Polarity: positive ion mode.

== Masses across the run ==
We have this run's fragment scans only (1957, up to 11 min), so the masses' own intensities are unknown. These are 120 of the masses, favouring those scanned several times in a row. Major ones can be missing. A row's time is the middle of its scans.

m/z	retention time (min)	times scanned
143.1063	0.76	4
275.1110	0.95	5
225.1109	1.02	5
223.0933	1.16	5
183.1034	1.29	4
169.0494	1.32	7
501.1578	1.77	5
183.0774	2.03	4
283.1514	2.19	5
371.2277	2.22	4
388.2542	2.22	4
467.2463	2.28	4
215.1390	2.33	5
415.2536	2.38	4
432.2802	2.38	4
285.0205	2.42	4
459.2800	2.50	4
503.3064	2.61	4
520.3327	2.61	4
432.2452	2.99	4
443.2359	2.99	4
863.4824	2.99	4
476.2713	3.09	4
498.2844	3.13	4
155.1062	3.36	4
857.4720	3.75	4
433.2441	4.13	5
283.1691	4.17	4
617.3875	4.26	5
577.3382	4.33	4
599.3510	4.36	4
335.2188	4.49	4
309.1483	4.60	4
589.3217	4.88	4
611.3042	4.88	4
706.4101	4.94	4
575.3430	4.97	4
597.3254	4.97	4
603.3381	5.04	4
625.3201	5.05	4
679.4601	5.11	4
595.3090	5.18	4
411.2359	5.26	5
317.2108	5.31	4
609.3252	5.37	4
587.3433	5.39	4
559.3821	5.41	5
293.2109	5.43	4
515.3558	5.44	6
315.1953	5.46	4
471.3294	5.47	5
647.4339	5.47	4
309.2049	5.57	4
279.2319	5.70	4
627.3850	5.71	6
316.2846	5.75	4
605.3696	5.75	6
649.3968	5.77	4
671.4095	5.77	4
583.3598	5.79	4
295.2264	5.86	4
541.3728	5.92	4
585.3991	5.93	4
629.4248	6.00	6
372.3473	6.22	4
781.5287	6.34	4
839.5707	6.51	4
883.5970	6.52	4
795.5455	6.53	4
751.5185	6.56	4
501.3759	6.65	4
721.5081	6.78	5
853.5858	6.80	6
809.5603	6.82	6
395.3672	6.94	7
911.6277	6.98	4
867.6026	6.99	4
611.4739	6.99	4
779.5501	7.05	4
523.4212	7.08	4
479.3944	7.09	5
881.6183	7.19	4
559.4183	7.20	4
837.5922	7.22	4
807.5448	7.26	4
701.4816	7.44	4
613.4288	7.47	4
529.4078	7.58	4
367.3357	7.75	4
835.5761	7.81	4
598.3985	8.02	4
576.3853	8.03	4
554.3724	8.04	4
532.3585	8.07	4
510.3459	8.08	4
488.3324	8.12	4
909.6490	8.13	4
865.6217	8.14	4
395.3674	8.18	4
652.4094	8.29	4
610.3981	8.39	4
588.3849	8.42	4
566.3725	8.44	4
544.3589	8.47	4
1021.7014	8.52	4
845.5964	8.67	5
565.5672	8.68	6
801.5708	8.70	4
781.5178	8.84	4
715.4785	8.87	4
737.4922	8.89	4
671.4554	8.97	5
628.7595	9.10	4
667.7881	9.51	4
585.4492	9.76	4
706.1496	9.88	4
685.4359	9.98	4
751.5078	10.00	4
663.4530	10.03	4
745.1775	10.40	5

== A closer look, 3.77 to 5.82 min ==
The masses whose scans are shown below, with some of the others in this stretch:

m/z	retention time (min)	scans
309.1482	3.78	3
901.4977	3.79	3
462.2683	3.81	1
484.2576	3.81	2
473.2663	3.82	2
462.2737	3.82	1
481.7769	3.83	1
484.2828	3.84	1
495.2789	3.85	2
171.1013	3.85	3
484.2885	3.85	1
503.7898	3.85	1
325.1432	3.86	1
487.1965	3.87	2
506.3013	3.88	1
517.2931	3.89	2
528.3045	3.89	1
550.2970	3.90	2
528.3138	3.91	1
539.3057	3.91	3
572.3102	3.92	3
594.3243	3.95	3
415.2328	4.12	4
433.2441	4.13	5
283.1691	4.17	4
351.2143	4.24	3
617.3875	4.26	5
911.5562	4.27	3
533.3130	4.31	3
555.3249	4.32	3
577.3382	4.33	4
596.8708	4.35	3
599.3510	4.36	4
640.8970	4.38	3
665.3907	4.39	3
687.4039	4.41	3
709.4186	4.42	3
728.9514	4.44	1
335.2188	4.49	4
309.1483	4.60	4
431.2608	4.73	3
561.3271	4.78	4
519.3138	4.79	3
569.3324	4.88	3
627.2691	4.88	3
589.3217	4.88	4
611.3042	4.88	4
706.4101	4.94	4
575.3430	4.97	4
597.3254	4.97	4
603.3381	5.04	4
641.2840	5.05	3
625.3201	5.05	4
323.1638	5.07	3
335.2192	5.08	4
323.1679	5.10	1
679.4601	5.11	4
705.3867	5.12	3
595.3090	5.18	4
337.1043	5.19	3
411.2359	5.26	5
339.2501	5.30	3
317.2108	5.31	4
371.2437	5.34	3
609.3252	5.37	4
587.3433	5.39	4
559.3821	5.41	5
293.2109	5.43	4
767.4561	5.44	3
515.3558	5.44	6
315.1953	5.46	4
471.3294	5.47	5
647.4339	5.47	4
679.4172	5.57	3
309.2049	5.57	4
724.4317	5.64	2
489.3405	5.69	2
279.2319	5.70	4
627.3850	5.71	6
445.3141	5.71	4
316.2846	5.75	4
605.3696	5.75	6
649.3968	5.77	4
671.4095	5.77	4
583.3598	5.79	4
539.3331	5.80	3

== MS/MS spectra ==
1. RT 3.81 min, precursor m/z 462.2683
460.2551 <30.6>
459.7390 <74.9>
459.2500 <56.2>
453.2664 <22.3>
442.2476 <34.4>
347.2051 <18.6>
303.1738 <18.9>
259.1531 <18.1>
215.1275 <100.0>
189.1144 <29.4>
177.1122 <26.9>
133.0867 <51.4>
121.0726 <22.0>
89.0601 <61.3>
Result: By mass alone: 89.0601 C4H9O2+. Often a marker: 89.0601 (polyethylene glycol unit); isomers are possible.

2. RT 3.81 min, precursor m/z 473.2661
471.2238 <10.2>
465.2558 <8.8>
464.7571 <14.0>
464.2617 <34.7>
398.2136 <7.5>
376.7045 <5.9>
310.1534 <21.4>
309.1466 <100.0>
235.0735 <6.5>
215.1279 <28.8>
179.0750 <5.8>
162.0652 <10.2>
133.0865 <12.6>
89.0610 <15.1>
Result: Tentative composition C27H33N6O2+. Confidence 0.61.
Peaks: 162.0652 = C8H8N3O+; 215.1279 = C12H15N4+; 310.1534 = C18H20N3O2+

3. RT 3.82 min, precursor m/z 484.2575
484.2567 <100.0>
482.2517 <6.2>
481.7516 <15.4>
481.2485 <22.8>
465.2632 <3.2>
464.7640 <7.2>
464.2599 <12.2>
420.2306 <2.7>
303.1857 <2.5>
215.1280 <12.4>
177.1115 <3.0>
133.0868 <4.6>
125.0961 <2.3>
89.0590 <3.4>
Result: By mass alone: 125.0961 C8H13O+, 89.0590 C4H9O2+.

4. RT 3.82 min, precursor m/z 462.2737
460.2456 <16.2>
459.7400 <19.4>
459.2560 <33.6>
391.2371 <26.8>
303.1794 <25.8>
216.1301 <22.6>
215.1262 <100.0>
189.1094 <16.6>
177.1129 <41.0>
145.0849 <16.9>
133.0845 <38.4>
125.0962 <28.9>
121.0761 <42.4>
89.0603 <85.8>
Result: By mass alone: 125.0962 C8H13O+, 121.0761 C7H9N2+, 89.0603 C4H9O2+. Often a marker: 89.0603 (polyethylene glycol unit); isomers are possible.

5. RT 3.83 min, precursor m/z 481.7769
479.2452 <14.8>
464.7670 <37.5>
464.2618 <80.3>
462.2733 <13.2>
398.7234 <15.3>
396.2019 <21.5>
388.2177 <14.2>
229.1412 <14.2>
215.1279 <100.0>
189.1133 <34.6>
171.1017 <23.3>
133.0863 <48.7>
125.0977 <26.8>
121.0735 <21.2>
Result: By mass alone: 171.1017 C9H15O3+, 133.0863 C6H13O3+. Often a marker: 133.0863 (polyethylene glycol unit); isomers are possible.

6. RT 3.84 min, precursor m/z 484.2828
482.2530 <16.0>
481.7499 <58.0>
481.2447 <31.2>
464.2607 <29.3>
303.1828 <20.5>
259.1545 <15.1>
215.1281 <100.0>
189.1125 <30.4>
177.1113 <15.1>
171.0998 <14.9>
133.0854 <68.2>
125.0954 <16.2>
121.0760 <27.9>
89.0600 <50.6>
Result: By mass alone: 121.0760 C7H9N2+, 89.0600 C4H9O2+. Often a marker: 89.0600 (polyethylene glycol unit); isomers are possible.

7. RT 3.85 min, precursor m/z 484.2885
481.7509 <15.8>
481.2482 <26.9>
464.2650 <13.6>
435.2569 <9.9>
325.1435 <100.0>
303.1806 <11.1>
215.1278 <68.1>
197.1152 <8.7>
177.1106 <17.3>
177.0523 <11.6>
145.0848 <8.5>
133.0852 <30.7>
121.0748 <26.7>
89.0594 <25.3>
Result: Tentative composition C25H42NO8+. This scan alone may not settle the call.

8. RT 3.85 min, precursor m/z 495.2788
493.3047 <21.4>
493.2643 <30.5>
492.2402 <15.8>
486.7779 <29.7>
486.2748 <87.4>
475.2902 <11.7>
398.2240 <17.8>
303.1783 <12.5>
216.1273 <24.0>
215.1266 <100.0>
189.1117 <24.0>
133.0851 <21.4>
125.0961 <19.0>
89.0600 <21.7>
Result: Tentative composition C23H43O11+. This scan alone may not settle the call.

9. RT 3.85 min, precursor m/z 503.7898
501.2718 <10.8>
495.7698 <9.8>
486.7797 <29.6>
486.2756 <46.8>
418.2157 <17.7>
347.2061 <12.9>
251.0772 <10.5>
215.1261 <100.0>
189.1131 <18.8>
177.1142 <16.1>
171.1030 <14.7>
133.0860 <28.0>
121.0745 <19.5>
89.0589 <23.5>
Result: By mass alone: 133.0860 C6H13O3+, 89.0589 C4H9O2+. Often a marker: 133.0860 (polyethylene glycol unit), 89.0589 (polyethylene glycol unit); isomers are possible.

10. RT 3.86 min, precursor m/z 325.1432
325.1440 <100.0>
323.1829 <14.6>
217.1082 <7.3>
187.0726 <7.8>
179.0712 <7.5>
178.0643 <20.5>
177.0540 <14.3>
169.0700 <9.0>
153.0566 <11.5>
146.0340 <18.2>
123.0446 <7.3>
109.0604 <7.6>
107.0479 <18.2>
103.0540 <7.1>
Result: Tentative composition C20H21O4+. This scan alone may not settle the call.

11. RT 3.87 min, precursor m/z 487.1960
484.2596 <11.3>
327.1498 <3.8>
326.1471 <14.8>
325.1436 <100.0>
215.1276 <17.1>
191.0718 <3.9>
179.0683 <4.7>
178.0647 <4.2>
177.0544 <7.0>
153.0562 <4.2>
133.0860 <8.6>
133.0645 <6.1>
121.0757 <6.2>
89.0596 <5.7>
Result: Tentative composition C26H31O9+. This scan alone may not settle the call. Confidence 0.84.
Peaks: 89.0596 = C4H9O2+; 133.0645 = C9H9O+; 133.0860 = C6H13O3+; 177.0544 = C10H9O3+; 215.1276 = C11H19O4+; 325.1436 = C20H21O4+

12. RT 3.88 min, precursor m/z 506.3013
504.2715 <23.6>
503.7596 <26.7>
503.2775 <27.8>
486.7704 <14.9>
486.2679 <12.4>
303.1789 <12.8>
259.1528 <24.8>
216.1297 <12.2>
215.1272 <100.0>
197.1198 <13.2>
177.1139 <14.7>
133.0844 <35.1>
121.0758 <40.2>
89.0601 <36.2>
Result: By mass alone: 121.0758 C7H9N2+, 89.0601 C4H9O2+. Often a marker: 89.0601 (polyethylene glycol unit); isomers are possible.

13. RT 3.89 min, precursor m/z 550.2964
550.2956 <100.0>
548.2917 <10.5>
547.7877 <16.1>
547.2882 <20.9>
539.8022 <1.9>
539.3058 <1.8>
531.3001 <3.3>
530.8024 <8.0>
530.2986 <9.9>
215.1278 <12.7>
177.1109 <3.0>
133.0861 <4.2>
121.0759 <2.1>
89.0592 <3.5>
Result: By mass alone: 133.0861 C6H13O3+, 121.0759 C7H9N2+, 89.0592 C4H9O2+. Often a marker: 133.0861 (polyethylene glycol unit), 89.0592 (polyethylene glycol unit); isomers are possible.

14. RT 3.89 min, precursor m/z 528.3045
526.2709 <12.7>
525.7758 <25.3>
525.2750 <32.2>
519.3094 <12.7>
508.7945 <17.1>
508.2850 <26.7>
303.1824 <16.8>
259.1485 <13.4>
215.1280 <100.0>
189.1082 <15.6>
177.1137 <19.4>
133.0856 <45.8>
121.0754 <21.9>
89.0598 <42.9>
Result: By mass alone: 133.0856 C6H13O3+, 121.0754 C7H9N2+, 89.0598 C4H9O2+. Often a marker: 133.0856 (polyethylene glycol unit), 89.0598 (polyethylene glycol unit); isomers are possible.

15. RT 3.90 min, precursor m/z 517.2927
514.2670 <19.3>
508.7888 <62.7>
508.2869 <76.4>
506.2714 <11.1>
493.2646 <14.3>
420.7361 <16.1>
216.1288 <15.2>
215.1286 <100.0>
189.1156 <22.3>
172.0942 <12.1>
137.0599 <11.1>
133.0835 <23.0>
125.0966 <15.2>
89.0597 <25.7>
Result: By mass alone: 137.0599 C8H9O2+, 125.0966 C8H13O+, 89.0597 C4H9O2+. Often a marker: 89.0597 (polyethylene glycol unit); isomers are possible.

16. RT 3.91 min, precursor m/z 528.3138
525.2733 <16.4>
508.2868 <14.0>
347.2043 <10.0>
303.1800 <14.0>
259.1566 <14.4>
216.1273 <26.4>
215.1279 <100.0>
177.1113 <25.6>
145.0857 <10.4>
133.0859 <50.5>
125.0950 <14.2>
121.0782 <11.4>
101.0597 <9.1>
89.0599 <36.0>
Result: By mass alone: 145.0857 C7H13O3+, 133.0859 C6H13O3+, 101.0597 C5H9O2+, 89.0599 C4H9O2+. Often a marker: 133.0859 (polyethylene glycol unit), 89.0599 (polyethylene glycol unit); isomers are possible.

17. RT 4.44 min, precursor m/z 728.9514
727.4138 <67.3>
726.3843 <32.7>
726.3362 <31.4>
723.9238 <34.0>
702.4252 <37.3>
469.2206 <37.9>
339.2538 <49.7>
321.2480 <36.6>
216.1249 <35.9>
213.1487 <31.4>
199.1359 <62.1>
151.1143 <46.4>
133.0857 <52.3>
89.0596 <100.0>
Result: By mass alone: 133.0857 C6H13O3+, 89.0596 C4H9O2+. Often a marker: 133.0857 (polyethylene glycol unit), 89.0596 (polyethylene glycol unit); isomers are possible.

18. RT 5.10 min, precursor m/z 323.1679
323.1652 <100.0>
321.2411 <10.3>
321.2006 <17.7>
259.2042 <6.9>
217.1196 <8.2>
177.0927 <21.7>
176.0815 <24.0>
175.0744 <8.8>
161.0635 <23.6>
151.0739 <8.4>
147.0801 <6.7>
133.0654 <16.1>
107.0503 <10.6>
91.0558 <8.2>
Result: No annotation.

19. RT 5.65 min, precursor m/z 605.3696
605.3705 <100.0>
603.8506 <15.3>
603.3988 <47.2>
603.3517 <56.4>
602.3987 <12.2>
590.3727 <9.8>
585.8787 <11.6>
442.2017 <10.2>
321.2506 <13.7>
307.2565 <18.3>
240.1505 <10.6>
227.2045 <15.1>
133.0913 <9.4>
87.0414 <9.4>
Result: Tentative composition C34H53O9+. This scan alone may not settle the call.

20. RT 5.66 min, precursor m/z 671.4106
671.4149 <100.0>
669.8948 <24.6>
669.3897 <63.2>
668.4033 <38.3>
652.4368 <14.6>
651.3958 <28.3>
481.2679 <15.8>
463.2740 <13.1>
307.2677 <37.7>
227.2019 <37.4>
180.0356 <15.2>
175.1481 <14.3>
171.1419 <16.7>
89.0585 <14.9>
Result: Tentative composition C37H60NaO9+. This scan alone may not settle the call.

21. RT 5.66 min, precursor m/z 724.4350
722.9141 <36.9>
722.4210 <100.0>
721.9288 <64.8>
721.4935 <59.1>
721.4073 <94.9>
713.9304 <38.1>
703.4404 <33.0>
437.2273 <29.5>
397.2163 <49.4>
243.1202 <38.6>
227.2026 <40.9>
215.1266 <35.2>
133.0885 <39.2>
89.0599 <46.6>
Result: By mass alone: 89.0599 C4H9O2+. Often a marker: 89.0599 (polyethylene glycol unit); isomers are possible.

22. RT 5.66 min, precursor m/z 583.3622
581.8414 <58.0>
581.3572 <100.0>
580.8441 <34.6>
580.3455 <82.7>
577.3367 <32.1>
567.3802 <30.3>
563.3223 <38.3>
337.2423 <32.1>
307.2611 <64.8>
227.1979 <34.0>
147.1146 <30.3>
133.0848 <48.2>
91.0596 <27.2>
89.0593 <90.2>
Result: Tentative composition C33H52NaO7+. This scan alone may not settle the call.

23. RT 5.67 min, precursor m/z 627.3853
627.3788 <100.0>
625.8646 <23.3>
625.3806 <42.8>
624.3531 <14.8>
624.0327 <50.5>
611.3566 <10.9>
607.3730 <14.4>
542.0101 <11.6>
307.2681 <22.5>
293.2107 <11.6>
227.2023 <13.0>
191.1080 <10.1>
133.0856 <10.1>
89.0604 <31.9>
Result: By mass alone: 133.0856 C6H13O3+. Often a marker: 133.0856 (polyethylene glycol unit); isomers are possible.

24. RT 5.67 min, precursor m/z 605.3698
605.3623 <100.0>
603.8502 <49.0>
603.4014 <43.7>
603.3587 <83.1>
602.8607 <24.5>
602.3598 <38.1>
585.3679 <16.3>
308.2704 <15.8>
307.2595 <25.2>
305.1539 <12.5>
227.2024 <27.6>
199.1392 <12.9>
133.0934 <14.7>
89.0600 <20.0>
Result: By mass alone: 89.0600 C4H9O2+. Often a marker: 89.0600 (polyethylene glycol unit); isomers are possible.

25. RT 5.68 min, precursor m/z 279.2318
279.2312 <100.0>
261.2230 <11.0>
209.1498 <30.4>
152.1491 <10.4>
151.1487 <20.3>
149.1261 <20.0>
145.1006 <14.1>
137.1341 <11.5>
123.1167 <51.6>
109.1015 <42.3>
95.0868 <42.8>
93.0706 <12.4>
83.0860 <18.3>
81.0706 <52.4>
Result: The ion is C18H31O2+.

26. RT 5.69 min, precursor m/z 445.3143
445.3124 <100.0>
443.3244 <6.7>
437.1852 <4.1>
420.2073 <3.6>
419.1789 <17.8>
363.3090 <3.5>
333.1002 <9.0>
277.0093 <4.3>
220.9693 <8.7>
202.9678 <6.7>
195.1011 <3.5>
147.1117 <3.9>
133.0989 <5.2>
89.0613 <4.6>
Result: Tentative composition C22H46NaO7+. Another ion of the same compound would help confirm this.

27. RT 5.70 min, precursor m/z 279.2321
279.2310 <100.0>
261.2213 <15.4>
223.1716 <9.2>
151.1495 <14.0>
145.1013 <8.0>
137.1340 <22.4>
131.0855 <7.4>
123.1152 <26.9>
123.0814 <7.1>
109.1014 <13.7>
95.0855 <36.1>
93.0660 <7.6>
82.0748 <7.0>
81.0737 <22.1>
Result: The ion is C18H31O2+. This scan alone may not settle the call.

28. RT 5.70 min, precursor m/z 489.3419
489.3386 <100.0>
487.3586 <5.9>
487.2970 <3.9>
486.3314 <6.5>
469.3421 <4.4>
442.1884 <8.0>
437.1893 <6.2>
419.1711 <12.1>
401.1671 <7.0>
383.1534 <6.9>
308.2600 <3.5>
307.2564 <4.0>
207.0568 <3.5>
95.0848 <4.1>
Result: By mass alone: 95.0848 C7H11+.

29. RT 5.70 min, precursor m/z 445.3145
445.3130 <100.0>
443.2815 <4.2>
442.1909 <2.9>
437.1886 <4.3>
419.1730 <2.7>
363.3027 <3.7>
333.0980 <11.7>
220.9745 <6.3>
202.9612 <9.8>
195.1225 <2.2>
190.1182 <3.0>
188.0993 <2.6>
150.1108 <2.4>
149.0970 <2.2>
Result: Tentative composition C22H46NaO7+. Another ion of the same compound would help confirm this.

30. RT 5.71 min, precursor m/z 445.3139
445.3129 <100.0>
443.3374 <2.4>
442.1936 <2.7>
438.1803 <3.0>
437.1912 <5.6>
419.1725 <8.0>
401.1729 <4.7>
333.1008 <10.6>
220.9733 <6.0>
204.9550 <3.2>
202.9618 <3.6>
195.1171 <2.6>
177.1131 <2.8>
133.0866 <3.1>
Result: Tentative composition C22H46NaO7+. Another ion of the same compound would help confirm this.

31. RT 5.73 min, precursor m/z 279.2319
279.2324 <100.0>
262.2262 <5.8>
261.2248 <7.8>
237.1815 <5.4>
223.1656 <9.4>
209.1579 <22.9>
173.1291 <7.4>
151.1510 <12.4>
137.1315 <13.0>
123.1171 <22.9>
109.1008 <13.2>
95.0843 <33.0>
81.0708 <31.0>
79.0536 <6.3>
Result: The ion is C18H31O2+. This scan alone may not settle the call.

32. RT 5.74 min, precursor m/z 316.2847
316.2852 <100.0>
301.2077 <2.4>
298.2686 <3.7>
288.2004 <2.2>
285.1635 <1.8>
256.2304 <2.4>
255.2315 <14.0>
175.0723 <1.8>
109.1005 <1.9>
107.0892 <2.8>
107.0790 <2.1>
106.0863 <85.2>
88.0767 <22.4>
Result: Likely formula C18H37NO3 ([M+H]+, ion C18H38NO3+). This scan alone may not settle the call. Confidence 0.78.
Ranked candidates for C18H37NO3 [M+H]+: N,N-bis(2-hydroxyethyl)tetradecanamide, CCCCCCCCCCCCCC(=O)N(CCO)CCO (13%); something else (87%)
Peaks: 106.0863 = C4H12NO2+; 255.2315 = C16H31O2+ loss of C2H7NO; 316.2852 = C18H38NO3+ (precursor)

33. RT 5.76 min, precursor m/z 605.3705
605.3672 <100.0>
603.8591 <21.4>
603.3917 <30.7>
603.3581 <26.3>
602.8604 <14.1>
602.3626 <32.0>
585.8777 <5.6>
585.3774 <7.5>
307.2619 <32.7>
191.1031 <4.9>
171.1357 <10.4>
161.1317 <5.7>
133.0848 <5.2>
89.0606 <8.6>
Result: Tentative composition C34H53O9+. This scan alone may not settle the call.

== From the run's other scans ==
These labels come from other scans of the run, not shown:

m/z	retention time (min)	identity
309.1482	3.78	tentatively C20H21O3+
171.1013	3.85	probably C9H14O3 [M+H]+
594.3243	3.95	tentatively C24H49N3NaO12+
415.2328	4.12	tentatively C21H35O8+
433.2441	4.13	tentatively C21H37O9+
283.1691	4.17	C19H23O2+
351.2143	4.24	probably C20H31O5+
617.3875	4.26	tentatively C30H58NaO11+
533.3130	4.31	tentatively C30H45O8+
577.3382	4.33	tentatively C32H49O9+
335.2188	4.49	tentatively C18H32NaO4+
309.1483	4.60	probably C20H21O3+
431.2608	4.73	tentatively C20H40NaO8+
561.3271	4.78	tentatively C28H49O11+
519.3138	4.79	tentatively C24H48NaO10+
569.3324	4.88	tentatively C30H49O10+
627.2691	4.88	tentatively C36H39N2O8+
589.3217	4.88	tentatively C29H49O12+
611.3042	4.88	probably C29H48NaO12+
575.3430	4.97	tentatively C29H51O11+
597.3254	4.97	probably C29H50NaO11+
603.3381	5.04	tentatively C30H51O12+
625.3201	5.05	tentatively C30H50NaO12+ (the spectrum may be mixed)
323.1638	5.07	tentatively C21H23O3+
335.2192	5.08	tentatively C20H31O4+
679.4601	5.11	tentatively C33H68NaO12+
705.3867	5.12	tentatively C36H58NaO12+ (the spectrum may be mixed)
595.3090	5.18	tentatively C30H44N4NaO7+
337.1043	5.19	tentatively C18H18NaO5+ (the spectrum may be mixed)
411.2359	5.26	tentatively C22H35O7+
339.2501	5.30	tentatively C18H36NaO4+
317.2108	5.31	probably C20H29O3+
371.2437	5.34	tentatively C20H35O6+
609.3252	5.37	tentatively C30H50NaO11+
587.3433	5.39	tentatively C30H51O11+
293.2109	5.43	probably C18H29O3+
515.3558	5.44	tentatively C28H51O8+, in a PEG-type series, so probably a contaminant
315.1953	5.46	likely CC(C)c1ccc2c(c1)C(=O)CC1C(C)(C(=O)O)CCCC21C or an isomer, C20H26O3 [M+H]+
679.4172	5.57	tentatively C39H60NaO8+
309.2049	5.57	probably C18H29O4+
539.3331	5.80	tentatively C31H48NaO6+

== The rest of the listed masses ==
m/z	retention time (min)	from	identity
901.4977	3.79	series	probably an ethoxylated polymer, one of a series with steps of C2H4O
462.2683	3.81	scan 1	unassigned
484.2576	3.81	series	probably an ethoxylated polymer, one of a series with steps of C2H4O
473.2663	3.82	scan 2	tentatively C27H33N6O2+
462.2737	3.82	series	probably an ethoxylated polymer, one of a series with steps of C2H4O
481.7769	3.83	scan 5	unassigned
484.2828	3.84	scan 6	unassigned
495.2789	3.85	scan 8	tentatively C23H43O11+, in a PEG-type series, so probably a contaminant
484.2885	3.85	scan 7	tentatively C25H42NO8+, in a PEG-type series, so probably a contaminant
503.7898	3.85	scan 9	unassigned
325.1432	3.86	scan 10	tentatively C20H21O4+
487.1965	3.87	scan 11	tentatively C26H31O9+
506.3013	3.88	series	probably an ethoxylated polymer, one of a series with steps of C2H4O
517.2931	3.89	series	probably an ethoxylated polymer, one of a series with steps of C2H4O
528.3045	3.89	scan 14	unassigned
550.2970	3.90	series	probably an ethoxylated polymer, one of a series with steps of C2H4O
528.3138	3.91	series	probably an ethoxylated polymer, one of a series with steps of C2H4O
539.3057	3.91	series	probably an ethoxylated polymer, one of a series with steps of C2H4O
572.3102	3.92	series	probably an ethoxylated polymer, one of a series with steps of C2H4O
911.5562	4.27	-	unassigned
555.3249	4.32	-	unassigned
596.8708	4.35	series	probably an ethoxylated polymer, one of a series with steps of C2H4O
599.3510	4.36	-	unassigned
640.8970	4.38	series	probably an ethoxylated polymer, one of a series with steps of C2H4O
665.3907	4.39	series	probably an ethoxylated polymer, one of a series with steps of C2H4O
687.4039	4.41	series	probably an ethoxylated polymer, one of a series with steps of C2H4O
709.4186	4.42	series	probably an ethoxylated polymer, one of a series with steps of C2H4O
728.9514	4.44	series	probably an ethoxylated polymer, one of a series with steps of C2H4O
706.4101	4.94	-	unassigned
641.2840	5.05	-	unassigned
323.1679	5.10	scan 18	unassigned
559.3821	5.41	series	probably an ethoxylated polymer, one of a series with steps of C2H4O
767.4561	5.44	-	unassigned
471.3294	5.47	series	probably an ethoxylated polymer, one of a series with steps of C2H4O
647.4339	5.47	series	probably an ethoxylated polymer, one of a series with steps of C2H4O
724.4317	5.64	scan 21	unassigned
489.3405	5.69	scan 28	unassigned
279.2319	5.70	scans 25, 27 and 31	probably C18H31O2+
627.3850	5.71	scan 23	unassigned
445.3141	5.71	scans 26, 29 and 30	tentatively C22H46NaO7+
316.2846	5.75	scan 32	probably C18H37NO3 [M+H]+
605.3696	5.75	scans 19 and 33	tentatively C34H53O9+
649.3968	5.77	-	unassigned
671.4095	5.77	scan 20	tentatively C37H60NaO9+
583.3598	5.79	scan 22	tentatively C33H52NaO7+